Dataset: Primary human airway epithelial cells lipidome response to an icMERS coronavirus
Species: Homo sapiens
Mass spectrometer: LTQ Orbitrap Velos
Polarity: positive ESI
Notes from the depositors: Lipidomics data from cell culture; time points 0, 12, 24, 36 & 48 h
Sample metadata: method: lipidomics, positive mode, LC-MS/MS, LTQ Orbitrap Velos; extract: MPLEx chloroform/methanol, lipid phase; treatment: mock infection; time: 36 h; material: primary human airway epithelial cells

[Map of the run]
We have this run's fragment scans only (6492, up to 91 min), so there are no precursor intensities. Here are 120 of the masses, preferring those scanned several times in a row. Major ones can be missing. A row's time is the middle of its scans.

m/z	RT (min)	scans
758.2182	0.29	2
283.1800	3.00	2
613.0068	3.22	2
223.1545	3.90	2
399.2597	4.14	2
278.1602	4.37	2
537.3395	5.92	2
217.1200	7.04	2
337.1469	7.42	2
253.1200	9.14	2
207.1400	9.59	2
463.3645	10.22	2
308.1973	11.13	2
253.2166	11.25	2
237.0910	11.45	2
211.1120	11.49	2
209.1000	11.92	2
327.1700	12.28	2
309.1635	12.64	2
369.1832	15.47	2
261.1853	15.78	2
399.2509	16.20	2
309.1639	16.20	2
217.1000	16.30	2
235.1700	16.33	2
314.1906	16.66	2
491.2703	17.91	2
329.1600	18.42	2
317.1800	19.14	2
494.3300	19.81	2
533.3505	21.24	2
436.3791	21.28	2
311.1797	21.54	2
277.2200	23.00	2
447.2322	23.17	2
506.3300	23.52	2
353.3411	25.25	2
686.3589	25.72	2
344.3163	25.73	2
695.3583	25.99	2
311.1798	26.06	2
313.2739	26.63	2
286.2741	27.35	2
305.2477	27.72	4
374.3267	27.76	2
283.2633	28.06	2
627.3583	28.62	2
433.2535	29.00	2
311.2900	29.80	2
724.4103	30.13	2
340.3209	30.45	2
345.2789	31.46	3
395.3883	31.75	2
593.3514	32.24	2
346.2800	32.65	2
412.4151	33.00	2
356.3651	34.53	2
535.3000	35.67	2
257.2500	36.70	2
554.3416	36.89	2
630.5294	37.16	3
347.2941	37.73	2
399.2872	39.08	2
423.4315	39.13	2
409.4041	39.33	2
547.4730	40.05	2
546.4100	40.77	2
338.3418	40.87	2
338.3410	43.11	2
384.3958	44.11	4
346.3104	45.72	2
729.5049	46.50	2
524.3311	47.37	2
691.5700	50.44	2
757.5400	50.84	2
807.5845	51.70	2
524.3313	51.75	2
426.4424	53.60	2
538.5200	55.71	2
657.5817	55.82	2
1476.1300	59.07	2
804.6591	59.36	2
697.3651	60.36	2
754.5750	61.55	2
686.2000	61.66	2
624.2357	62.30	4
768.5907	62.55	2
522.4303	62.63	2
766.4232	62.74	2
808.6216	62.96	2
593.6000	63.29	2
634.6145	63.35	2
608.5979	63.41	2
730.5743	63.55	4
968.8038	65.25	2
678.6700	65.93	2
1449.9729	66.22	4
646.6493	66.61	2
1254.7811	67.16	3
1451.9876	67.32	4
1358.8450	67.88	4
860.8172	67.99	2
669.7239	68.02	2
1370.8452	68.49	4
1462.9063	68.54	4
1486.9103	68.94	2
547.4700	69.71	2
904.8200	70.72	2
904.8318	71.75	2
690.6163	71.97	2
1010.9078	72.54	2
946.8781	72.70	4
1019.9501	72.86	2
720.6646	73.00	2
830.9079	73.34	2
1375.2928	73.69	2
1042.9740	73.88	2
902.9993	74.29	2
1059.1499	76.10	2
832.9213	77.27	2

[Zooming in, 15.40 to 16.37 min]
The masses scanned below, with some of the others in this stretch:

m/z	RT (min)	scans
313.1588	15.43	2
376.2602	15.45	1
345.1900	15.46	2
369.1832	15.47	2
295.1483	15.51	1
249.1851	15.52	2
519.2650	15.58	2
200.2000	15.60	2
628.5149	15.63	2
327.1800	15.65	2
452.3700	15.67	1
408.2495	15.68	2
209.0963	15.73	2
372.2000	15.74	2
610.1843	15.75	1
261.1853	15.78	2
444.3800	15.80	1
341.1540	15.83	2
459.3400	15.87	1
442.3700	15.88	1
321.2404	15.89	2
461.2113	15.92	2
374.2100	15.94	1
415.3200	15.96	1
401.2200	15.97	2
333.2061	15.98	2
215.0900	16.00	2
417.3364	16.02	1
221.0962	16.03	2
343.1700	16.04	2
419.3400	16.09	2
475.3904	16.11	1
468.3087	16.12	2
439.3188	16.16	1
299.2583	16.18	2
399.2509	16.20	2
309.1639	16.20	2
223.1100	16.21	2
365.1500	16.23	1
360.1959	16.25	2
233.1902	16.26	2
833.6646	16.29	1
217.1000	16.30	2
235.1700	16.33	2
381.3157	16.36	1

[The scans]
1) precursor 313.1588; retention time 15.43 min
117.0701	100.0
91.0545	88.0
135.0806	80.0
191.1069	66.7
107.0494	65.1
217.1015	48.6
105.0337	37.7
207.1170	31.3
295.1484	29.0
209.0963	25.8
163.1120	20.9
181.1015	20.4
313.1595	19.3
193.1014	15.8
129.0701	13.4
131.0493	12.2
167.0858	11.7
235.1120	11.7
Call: Likely formula C23H20O ([M+H]+, ion C23H21O+). This scan alone may not settle the call.
Peak formulas, by exact mass:
- m/z 313.1595 precursor
- m/z 295.1484 C23H19+ (loss of H2O)
- m/z 235.1120 C17H15O+ (loss of C6H6)
- m/z 217.1015 C17H13+ (loss of C6H8O)
- m/z 209.0963 C15H13O+ (loss of C8H8)
- m/z 207.1170 C16H15+ (loss of C7H6O)
- m/z 193.1014 C15H13+ (loss of C8H8O)
- m/z 181.1015 C14H13+ (loss of C9H8O)
- m/z 167.0858 C13H11+ (loss of C10H10O)
- m/z 163.1120 C11H15O+ (loss of C12H6)
- m/z 135.0806 C9H11O+ (loss of C14H10)
- m/z 131.0493 C9H7O+ (loss of C14H14)
- m/z 129.0701 C10H9+ (loss of C13H12O)
- m/z 117.0701 C9H9+ (loss of C14H12O)
- m/z 107.0494 C7H7O+
- m/z 105.0337 C7H5O+
- m/z 91.0545 C7H7+

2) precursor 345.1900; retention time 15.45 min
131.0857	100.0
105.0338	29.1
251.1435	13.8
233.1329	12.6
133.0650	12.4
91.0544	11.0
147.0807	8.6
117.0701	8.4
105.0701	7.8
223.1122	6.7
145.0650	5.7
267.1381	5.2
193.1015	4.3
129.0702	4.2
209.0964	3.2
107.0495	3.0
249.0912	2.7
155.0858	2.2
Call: Low-mass fragments fit 131.0857 C10H11+, 117.0701 C9H9+, 105.0701 C8H9+, 91.0544 C7H7+. Tentative formulas, best first: C17H29O7+, score 0.25. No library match.

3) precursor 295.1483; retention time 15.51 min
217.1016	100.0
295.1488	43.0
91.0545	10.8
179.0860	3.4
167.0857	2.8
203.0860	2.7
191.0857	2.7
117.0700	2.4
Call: Ion formula probably C23H19+.
Peak formulas, by exact mass:
- m/z 295.1488 precursor
- m/z 217.1016 C17H13+ (loss of C6H6)
- m/z 91.0545 C7H7+

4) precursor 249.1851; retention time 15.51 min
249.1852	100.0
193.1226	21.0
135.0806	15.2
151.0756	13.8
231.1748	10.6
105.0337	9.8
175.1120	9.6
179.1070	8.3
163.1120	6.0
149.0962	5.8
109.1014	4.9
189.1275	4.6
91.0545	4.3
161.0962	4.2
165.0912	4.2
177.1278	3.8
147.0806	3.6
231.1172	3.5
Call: Likely formula C16H24O2 ([M+H]+, ion C16H25O2+).
Peak formulas, by exact mass:
- m/z 249.1852 precursor
- m/z 231.1748 C16H23O+ (loss of H2O)
- m/z 193.1226 C12H17O2+ (loss of C4H8)
- m/z 189.1275 C13H17O+ (loss of C3H8O)
- m/z 179.1070 C11H15O2+ (loss of C5H10)
- m/z 177.1278 C12H17O+ (loss of C4H8O)
- m/z 175.1120 C12H15O+ (loss of C4H10O)
- m/z 165.0912 C10H13O2+ (loss of C6H12)
- m/z 163.1120 C11H15O+ (loss of C5H10O)
- m/z 161.0962 C11H13O+ (loss of C5H12O)
- m/z 151.0756 C9H11O2+ (loss of C7H14)
- m/z 149.0962 C10H13O+ (loss of C6H12O)
- m/z 147.0806 C10H11O+ (loss of C6H14O)
- m/z 135.0806 C9H11O+ (loss of C7H14O)
- m/z 109.1014 C8H13+ (loss of C8H12O2)
- m/z 105.0337 C7H5O+ (loss of C9H20O)
- m/z 91.0545 C7H7+ (loss of C9H18O2)

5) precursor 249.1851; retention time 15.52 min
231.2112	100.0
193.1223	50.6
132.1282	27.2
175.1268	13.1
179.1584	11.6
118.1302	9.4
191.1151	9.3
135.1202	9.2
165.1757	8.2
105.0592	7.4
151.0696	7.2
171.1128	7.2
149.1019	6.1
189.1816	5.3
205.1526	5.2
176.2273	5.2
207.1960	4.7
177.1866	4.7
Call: The ion is C16H25O2+. This scan alone may not settle the call. Some main peaks are unassigned, so the spectrum may be mixed.

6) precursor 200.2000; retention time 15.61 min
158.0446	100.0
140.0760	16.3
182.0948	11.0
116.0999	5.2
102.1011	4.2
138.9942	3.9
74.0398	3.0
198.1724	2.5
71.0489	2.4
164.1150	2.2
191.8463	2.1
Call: The ion is C12H26NO+. This scan alone may not settle the call. Some main peaks are unassigned, so the spectrum may be mixed.

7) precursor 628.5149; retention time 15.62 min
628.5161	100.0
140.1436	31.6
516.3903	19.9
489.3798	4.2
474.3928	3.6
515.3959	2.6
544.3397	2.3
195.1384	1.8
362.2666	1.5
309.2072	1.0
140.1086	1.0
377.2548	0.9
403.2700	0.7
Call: Tentative formulas, best first: C36H70NO7+, score 0.79. Assuming C36H70NO7+: fragment formulas: 516.3903 C28H54NO7+, 515.3959 C29H55O7+, 489.3798 C27H53O7+, 195.1384 C12H19O2+, 140.1436 C9H18N+. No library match.

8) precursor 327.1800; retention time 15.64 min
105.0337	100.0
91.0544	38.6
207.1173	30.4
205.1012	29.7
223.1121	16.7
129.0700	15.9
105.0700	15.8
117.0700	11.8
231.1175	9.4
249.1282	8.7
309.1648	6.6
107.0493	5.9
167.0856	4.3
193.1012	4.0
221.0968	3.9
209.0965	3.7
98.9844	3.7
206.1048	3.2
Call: Low-mass fragments fit 117.0700 C9H9+, 107.0493 C7H7O+, 105.0700 C8H9+, 91.0544 C7H7+. Commonly read as 91.0544 (benzyl or tropylium), though other structures fit. Tentative formulas, best first: C17H27O6+, score 0.40. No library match.

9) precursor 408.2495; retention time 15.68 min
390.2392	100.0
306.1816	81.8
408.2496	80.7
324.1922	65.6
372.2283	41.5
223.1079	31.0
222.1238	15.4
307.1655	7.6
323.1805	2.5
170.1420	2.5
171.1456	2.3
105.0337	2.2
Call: Ion formula probably C21H34N3O5+.
Peak formulas, by exact mass:
- m/z 408.2496 precursor
- m/z 390.2392 C21H32N3O4+ (loss of H2O)
- m/z 372.2283 C21H30N3O3+ (loss of 2 H2O)
- m/z 324.1922 C16H26N3O4+ (loss of C5H8O)
- m/z 307.1655 C16H23N2O4+ (loss of C5H11NO)
- m/z 306.1816 C16H24N3O3+ (loss of C5H10O2)
- m/z 223.1079 C11H15N2O3+ (loss of C10H19NO2)
- m/z 222.1238 C11H16N3O2+ (loss of C10H18O3)

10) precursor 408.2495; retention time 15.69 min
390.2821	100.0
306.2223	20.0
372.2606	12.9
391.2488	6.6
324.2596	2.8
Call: Ion formula probably C21H34N3O5+. This scan alone may not settle the call. Some main peaks are unassigned, so the spectrum may be mixed.

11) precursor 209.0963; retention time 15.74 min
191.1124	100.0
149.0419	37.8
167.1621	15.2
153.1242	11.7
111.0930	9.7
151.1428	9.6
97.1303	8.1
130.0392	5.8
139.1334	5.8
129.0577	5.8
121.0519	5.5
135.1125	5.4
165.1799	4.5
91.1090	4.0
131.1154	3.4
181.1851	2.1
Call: The ion is C15H13O+. This scan alone may not settle the call. Some main peaks are unassigned, so the spectrum may be mixed.

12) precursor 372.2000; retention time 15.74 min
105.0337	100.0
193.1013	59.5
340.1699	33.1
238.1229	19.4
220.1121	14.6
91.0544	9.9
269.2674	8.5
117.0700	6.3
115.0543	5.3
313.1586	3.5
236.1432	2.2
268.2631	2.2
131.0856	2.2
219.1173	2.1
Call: Low-mass fragments fit 117.0700 C9H9+, 115.0543 C9H7+, 91.0544 C7H7+. No formula scored well. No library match.

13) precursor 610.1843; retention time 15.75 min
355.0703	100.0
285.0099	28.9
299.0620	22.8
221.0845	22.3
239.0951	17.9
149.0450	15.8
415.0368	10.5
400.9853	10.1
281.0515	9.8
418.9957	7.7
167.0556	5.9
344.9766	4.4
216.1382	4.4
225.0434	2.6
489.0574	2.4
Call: Likely siloxane background ion.

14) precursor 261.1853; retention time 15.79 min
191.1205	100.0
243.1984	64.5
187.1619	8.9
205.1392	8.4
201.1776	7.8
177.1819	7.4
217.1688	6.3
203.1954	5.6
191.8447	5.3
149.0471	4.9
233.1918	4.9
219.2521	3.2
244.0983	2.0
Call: The ion is C17H25O2+. This scan alone may not settle the call. Some main peaks are unassigned, so the spectrum may be mixed.

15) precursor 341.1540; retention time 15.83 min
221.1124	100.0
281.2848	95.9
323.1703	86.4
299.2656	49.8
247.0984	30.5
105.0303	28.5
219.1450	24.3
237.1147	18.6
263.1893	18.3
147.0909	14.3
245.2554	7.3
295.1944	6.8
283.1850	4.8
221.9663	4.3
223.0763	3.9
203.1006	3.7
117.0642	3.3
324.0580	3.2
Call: Ion formula probably C24H21O2+. This scan alone may not settle the call. Some main peaks are unassigned, so the spectrum may be mixed.

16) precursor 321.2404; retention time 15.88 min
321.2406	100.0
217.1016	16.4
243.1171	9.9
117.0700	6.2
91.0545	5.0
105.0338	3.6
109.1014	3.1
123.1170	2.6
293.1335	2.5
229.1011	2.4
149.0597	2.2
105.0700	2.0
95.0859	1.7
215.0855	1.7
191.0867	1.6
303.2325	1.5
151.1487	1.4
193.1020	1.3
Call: Ion formula probably C18H34NaO3+. This spectrum alone may not be enough to confirm it.

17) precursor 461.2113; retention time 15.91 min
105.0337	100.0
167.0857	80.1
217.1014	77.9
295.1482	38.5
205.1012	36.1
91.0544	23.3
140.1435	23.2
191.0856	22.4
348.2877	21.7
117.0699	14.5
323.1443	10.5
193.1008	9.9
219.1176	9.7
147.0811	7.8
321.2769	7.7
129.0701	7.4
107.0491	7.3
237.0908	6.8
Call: Low-mass fragments fit 140.1435 C9H18N+, 129.0701 C10H9+, 117.0699 C9H9+, 91.0544 C7H7+. Commonly read as 91.0544 (benzyl or tropylium), though other structures fit. No formula scored well. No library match.

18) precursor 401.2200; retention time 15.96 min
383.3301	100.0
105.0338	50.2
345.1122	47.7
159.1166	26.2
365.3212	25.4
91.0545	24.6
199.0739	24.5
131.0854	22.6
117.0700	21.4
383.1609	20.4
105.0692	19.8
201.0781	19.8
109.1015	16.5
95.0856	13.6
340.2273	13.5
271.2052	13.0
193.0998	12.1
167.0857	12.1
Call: Low-mass fragments fit 159.1166 C12H15+, 131.0854 C10H11+, 117.0700 C9H9+, 109.1015 C8H13+, 105.0692 C8H9+, 95.0856 C7H11+, 91.0545 C7H7+. Commonly read as 91.0545 (benzyl or tropylium), though other structures fit. No formula scored well. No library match.

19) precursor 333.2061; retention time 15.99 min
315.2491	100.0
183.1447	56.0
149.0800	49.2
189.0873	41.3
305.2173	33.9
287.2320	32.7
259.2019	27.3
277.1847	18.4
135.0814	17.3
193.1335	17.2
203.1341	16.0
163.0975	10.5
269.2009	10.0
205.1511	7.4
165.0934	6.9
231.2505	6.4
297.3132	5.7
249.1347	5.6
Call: Ion formula probably C20H29O4+. Some main peaks are unassigned, so the spectrum may be mixed.

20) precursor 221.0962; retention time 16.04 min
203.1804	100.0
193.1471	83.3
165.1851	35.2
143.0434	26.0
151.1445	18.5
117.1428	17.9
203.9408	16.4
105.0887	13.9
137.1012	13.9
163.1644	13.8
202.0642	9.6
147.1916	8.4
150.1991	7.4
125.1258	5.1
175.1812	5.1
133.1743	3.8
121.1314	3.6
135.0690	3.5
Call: The ion is C16H13O+. This scan alone may not settle the call. Some main peaks are unassigned, so the spectrum may be mixed.

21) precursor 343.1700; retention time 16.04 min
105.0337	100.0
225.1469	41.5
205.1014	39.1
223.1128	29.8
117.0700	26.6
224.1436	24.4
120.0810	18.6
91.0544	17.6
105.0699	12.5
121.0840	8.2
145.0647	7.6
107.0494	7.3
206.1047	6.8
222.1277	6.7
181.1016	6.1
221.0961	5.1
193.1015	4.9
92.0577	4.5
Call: Low-mass fragments fit 120.0810 C8H10N+, 117.0700 C9H9+, 107.0494 C7H7O+, 105.0699 C8H9+, 91.0544 C7H7+. Commonly read as 120.0810 (phenylalanine immonium), 91.0544 (benzyl or tropylium), though other structures fit. No formula scored well. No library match.

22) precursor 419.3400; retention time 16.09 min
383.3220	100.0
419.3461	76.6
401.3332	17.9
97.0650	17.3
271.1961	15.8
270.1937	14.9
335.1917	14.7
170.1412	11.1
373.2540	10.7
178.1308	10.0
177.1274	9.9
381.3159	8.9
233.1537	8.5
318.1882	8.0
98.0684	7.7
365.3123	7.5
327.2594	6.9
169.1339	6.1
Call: Low-mass fragments fit 169.1339 C9H17N2O+, 97.0650 C6H9O+. No formula scored well. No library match.

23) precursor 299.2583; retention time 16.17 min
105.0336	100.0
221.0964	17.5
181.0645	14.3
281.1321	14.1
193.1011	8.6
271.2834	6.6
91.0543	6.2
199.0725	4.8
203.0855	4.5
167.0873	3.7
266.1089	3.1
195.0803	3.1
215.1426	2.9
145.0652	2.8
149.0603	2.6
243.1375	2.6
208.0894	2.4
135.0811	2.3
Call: The ion is C18H35O3+. Another ion of the same compound would help confirm this.

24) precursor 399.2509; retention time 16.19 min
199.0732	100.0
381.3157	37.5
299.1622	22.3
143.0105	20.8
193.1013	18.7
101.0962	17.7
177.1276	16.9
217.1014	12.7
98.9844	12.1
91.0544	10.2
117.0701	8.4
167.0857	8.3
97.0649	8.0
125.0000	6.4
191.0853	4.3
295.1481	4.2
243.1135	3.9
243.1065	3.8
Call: [M+H]+ of C18H39O7P, probably Tri(butoxyethyl)phosphate, CCCCOCCOP(=O)(OCCOCCCC)OCCOCCCC.
Peak formulas, by exact mass:
- m/z 299.1622 C12H28O6P+ (loss of C6H12O)
- m/z 199.0732 C6H16O5P+
- m/z 177.1276 C12H17O+
- m/z 167.0857 C13H11+
- m/z 143.0105 C2H8O5P+
- m/z 125.0000 C2H6O4P+
- m/z 117.0701 C9H9+
- m/z 101.0962 C6H13O+
- m/z 98.9844 H4O4P+
- m/z 97.0649 C6H9O+
- m/z 91.0544 C7H7+
Structure candidates for C18H39O7P [M+H]+, most likely first:
- Tri(butoxyethyl)phosphate, CCCCOCCOP(=O)(OCCOCCCC)OCCOCCCC, p=0.81
- tris[2-(2-methylpropoxy)ethyl] phosphate, CC(C)COCCOP(=O)(OCCOCC(C)C)OCCOCC(C)C, p=0.04
- tris[1-(2-methylpropoxy)ethyl] phosphate, CC(C)COC(C)OP(=O)(OC(C)OCC(C)C)OC(C)OCC(C)C, p=0.04
- something else, p=0.11

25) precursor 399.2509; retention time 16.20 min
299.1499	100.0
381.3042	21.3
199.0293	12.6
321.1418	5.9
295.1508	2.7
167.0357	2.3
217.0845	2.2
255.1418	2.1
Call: The ion is C18H40O7P+. This scan alone may not settle the call. Some main peaks are unassigned, so the spectrum may be mixed.

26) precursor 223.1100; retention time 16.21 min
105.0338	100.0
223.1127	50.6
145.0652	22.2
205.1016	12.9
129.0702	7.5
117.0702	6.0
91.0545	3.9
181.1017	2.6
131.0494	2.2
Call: Likely formula C16H14O ([M+H]+, ion C16H15O+).
Peak formulas, by exact mass:
- m/z 223.1127 precursor
- m/z 205.1016 C16H13+ (loss of H2O)
- m/z 145.0652 C10H9O+ (loss of C6H6)
- m/z 129.0702 C10H9+ (loss of C6H6O)
- m/z 117.0702 C9H9+ (loss of C7H6O)
- m/z 105.0338 C7H5O+ (loss of C9H10)
Structure candidates for C16H14O [M+H]+, most likely first:
- Dypnone, CC(=CC(=O)c1ccccc1)c1ccccc1, p=0.07
- 3-(4-methylphenyl)-1-phenylprop-2-en-1-one, Cc1ccc(C=CC(=O)c2ccccc2)cc1, p=0.07
- 3-cyclohepta-1,3,6-trien-1-yl-1-phenylprop-2-en-1-one, O=C(C=CC1=CC=CCC=C1)c1ccccc1, p=0.07
- 3-cyclohepta-1,4,6-trien-1-yl-1-phenylprop-2-en-1-one, O=C(C=CC1=CCC=CC=C1)c1ccccc1, p=0.03
- something else, p=0.76

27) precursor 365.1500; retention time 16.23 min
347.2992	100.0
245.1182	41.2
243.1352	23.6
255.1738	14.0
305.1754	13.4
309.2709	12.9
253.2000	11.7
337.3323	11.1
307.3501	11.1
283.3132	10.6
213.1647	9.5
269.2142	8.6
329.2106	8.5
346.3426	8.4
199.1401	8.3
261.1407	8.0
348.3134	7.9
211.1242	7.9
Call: Ion formula probably C24H22NaO2+. Another ion of the same compound would help confirm this.

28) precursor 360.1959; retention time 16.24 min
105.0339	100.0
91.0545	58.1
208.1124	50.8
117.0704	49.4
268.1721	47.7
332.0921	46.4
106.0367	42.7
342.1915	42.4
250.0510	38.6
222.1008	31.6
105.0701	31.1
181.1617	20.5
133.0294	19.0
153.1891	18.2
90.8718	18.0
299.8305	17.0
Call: Ion formula probably C24H26NO2+.

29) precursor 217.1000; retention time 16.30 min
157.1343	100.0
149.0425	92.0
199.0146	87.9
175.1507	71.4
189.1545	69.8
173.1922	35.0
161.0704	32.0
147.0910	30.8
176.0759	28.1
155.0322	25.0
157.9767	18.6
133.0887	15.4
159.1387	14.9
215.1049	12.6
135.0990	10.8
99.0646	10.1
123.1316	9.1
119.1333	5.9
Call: Low-mass fragments fit 157.1343 C8H17N2O+. No formula scored well. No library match.

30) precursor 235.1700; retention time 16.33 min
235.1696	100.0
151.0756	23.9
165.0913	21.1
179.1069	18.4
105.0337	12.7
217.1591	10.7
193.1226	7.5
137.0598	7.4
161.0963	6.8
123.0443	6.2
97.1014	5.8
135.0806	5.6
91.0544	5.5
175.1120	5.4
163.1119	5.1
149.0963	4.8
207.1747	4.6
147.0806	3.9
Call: The ion is C15H23O2+.
Peak formulas, by exact mass:
- m/z 235.1696 precursor
- m/z 217.1591 C15H21O+ (loss of H2O)
- m/z 207.1747 C14H23O+ (loss of CO)
- m/z 193.1226 C12H17O2+ (loss of C3H6)
- m/z 179.1069 C11H15O2+ (loss of C4H8)
- m/z 175.1120 C12H15O+ (loss of C3H8O)
- m/z 165.0913 C10H13O2+ (loss of C5H10)
- m/z 163.1119 C11H15O+ (loss of C4H8O)
- m/z 161.0963 C11H13O+ (loss of C4H10O)
- m/z 151.0756 C9H11O2+ (loss of C6H12)
- m/z 149.0963 C10H13O+ (loss of C5H10O)
- m/z 147.0806 C10H11O+ (loss of C5H12O)
- m/z 137.0598 C8H9O2+ (loss of C7H14)
- m/z 135.0806 C9H11O+ (loss of C6H12O)
- m/z 123.0443 C7H7O2+ (loss of C8H16)
- m/z 105.0337 C7H5O+ (loss of C8H18O)
- m/z 97.1014 C7H13+ (loss of C8H10O2)
- m/z 91.0544 C7H7+ (loss of C8H16O2)

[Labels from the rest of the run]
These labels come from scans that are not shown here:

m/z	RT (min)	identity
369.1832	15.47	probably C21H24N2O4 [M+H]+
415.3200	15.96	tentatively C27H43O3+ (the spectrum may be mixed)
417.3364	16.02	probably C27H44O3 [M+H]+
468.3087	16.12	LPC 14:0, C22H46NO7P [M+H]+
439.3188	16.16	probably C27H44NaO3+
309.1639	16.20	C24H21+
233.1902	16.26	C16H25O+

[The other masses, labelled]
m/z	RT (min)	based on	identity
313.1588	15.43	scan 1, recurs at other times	probably C23H20O [M+H]+ (perhaps background, or a peak's tail)
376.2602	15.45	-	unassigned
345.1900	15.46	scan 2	unassigned
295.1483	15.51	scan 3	tentatively C23H19+
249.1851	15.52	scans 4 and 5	probably C16H24O2 [M+H]+
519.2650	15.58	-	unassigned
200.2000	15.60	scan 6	probably C12H26NO+ (the spectrum may be mixed)
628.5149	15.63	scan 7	unassigned
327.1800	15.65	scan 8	unassigned
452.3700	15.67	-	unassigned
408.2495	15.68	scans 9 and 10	tentatively C21H34N3O5+
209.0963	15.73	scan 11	probably C15H13O+ (the spectrum may be mixed)
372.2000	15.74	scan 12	unassigned
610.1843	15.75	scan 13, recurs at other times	probably a siloxane background ion (perhaps background, or a peak's tail)
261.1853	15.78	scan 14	probably C17H25O2+ (the spectrum may be mixed)
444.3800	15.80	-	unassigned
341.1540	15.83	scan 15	tentatively C24H21O2+ (the spectrum may be mixed)
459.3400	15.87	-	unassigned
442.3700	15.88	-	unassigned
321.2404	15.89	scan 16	tentatively C18H34NaO3+
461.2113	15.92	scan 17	unassigned
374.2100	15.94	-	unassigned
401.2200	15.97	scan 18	unassigned
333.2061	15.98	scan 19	tentatively C20H29O4+ (the spectrum may be mixed)
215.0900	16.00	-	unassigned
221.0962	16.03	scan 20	probably C16H13O+ (the spectrum may be mixed)
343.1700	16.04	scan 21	unassigned
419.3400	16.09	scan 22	unassigned
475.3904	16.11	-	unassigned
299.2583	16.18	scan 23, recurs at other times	probably C18H35O3+ (perhaps background, or a peak's tail)
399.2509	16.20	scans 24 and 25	likely Tri(butoxyethyl)phosphate, C18H39O7P [M+H]+, usually a lab contaminant
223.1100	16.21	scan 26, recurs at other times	probably C16H14O [M+H]+ (perhaps background, or a peak's tail)
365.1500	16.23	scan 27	tentatively C24H22NaO2+
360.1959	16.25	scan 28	tentatively C24H26NO2+
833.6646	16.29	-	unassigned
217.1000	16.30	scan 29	unassigned
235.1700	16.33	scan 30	C15H23O2+
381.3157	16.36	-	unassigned